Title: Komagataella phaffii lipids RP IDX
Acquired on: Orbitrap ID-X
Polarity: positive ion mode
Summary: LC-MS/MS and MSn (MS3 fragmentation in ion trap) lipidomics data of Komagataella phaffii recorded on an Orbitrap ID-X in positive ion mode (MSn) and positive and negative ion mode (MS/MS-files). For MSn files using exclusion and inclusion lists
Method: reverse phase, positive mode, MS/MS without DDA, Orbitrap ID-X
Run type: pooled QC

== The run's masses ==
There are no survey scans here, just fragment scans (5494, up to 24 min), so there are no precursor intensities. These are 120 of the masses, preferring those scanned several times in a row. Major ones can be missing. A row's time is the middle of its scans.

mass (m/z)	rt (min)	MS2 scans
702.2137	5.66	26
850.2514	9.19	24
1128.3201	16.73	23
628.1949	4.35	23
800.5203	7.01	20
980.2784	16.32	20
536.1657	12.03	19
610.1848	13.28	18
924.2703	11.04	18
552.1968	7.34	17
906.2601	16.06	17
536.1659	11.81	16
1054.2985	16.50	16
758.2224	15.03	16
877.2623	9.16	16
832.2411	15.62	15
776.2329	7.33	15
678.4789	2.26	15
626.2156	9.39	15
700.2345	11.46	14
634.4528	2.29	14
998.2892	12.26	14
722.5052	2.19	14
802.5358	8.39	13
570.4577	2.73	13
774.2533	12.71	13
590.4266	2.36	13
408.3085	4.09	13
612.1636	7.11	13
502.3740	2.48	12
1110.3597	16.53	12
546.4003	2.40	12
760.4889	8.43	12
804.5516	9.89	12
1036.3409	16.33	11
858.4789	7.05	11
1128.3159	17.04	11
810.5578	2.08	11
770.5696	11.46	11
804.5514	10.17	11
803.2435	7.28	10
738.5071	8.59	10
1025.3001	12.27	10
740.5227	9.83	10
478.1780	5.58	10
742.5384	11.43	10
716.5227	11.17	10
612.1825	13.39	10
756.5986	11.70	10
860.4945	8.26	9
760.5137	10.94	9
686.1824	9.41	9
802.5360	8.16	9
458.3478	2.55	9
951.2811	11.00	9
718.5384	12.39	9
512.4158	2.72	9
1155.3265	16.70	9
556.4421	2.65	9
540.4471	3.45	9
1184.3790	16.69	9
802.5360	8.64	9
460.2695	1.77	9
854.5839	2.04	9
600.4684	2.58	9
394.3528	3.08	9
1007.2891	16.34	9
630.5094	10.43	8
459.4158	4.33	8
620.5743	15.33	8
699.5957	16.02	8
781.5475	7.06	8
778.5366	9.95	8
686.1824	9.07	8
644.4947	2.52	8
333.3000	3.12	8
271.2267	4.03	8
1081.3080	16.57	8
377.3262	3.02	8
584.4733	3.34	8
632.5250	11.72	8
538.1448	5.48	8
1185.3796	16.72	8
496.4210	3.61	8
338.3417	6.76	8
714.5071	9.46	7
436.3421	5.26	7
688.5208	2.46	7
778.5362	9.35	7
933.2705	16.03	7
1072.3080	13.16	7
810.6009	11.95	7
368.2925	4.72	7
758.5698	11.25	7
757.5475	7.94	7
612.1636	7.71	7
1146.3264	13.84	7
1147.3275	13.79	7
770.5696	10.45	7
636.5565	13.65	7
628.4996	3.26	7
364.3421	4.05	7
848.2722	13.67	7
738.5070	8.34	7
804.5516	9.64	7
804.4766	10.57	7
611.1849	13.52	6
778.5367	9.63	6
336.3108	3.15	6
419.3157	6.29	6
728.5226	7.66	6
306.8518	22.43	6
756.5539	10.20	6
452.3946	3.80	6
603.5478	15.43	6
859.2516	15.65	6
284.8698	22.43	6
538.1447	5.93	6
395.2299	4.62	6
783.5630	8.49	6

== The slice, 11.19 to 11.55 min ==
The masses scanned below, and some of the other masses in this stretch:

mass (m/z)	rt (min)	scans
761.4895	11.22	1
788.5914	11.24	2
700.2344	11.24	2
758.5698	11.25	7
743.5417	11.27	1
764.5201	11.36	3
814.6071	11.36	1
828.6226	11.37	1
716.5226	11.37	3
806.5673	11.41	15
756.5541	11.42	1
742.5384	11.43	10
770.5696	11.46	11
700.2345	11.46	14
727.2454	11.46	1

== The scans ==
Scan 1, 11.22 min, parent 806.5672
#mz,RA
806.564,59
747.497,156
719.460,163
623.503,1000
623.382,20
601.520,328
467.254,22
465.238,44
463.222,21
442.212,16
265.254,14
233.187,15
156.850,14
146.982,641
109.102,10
Ion formula probably C44H82NNaO8P+. Likely class: Glycerophospholipids. A better scan would help confirm this.
Peak formulas, by exact mass: 146.982: C2H5NaO4P+ | 465.238: C23H39NaO6P+ | 601.520: C42H67NO+• | 623.503: C41H67O4+ | 719.460: C39H69NaO8P+ loss of C5H13N | 806.564: C44H82NNaO8P+ precursor

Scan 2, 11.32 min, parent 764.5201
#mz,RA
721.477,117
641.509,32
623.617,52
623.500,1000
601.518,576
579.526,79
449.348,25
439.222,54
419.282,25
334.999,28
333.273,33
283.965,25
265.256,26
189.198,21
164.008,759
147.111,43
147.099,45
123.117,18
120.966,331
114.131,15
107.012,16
Ion C41H76NNaO8P+, likely [M+Na]+ of C41H76NO8P; structure open. Likely class: Glycerophospholipids.
Peak formulas, by exact mass: 164.008: C2H8NNaO4P+ | 601.518: C39H69O4+ loss of C2H7NNaO4P | 721.477: C39H71NaO8P+ loss of C2H5N

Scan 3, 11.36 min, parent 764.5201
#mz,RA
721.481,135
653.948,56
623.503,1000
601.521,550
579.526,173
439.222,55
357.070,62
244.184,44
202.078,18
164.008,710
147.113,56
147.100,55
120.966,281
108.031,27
Ion C41H76NNaO8P+, likely [M+Na]+ of C41H76NO8P; structure open.
Peak formulas, by exact mass: 164.008: C2H8NNaO4P+ | 439.222: C21H37NaO6P+ | 623.503: C37H70NO4P+•

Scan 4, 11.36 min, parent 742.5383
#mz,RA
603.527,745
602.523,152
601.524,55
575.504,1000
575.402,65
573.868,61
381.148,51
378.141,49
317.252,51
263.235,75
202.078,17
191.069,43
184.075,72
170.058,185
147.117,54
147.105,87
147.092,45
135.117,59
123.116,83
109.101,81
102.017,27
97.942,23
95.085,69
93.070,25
Appears at about the same time as scan 2, and the two masses fit one molecule, C41H76NO8P, as [M+Na]+ there and [M+H]+ here. The ion is then C41H77NO8P+.
Peak formulas, by exact mass: 95.085: C7H11+ | 109.101: C8H13+ | 123.116: C9H15+ | 135.117: C10H15+ | 147.117: C11H15+ | 170.058: C4H13NO4P+ | 184.075: C12H10NO+

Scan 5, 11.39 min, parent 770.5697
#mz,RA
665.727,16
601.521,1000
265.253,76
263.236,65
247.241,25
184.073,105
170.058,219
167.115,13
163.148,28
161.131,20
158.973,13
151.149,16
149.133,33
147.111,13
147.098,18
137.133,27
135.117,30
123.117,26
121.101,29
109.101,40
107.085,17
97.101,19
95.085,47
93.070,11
[M+H]+ of PE 38:3, C43H80NO8P.
Peak formulas, by exact mass: 95.085: C7H11+ | 109.101: C8H13+ | 170.058: C4H13NO4P+ | 184.073: C5H15NO4P+ | 263.236: C18H31O+ | 601.521: C42H67NO+•

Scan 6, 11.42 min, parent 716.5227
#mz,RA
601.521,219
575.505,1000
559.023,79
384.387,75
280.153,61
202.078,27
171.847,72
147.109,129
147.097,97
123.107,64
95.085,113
phosphatidylethanolamine; PE 34:2; C39H74NO8P; [M+H]+.
Peak formulas, by exact mass: 95.085: C7H11+ | 280.153: C15H22NO4+

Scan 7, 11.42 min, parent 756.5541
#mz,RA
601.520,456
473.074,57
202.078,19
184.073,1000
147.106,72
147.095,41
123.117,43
[M+H]+ of PC 34:3, C42H78NO8P (rule-based lipid annotation).
Peak formulas, by exact mass: 123.117: C9H15+ | 184.073: C5H15NO4P+

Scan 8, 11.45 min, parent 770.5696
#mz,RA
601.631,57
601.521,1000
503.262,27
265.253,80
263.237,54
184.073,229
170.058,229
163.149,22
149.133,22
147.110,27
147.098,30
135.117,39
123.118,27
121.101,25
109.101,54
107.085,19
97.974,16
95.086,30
[M+H]+ of PE 38:3, C43H80NO8P.
Peak formulas, by exact mass: 109.101: C8H13+ | 170.058: C4H13NO4P+ | 184.073: C5H15NO4P+ | 263.237: C18H31O+ | 265.253: C18H33O+ | 601.521: C42H67NO+•

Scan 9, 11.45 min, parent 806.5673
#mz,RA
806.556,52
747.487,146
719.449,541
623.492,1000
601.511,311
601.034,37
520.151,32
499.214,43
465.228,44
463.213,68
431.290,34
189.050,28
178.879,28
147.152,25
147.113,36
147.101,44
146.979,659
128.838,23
Ion formula probably C44H82NNaO8P+. A better scan would help confirm this.

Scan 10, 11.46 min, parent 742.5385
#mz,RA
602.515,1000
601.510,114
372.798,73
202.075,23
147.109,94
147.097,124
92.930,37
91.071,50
Comes out with scan 2, and the two masses fit one molecule, C41H76NO8P, as [M+Na]+ there and [M+H]+ here. The ion is then C41H77NO8P+.
Peak formulas, by exact mass: 602.515: C38H68NO4+ loss of C3H9O4P

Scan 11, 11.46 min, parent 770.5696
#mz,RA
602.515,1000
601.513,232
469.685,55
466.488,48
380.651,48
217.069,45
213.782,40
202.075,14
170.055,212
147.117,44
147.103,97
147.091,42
Composition C43H81NO8P+; not identified further. A better scan would help confirm this.

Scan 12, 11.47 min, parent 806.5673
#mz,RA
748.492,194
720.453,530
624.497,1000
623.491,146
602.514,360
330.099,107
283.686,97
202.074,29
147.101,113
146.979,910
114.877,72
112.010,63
Ion formula probably C44H82NNaO8P+. A better scan would help confirm this.
Peak formulas, by exact mass: 147.101: C7H15O3+ | 602.514: C38H68NO4+

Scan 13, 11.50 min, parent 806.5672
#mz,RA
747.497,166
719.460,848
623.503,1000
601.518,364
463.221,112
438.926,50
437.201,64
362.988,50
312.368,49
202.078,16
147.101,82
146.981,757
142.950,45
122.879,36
Ion formula probably C46H81NO8P+. A better scan would help confirm this.

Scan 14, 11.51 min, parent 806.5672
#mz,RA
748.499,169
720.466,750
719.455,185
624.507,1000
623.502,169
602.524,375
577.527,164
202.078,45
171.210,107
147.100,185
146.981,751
Ion formula probably C46H81NO8P+. A better scan would help confirm this.

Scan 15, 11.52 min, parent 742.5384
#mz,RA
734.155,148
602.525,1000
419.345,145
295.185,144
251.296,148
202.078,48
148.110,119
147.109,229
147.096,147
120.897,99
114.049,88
This mass peaks at the same time as that of scan 2, and together they fit one molecule, C41H76NO8P, as [M+Na]+ there and [M+H]+ here. That would make the ion C41H77NO8P+.
Peak formulas, by exact mass: 602.525: C35H73NO4P+ loss of C6H4O4

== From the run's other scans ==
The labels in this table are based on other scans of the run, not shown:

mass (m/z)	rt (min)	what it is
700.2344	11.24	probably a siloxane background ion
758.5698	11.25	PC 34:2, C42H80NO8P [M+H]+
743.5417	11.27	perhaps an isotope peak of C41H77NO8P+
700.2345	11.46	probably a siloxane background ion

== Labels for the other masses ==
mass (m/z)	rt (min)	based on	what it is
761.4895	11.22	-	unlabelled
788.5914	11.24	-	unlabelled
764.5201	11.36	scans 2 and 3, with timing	probably [M+Na]+ of the molecule that gives 742.5384 (C41H76NO8P)
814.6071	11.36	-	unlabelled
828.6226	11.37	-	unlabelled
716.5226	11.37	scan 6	PE 34:2, C39H74NO8P [M+H]+
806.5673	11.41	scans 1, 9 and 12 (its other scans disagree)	tentatively C44H82NNaO8P+
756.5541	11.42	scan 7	PC 34:3, C42H78NO8P [M+H]+
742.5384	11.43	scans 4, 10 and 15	probably C41H76NO8P [M+H]+
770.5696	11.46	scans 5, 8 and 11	PE 38:3, C43H80NO8P [M+H]+
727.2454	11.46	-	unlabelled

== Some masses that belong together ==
- At 11.43 min, 2 masses probably come from one molecule, C41H76NO8P: 742.5384 [M+H]+ and 764.5201 [M+Na]+.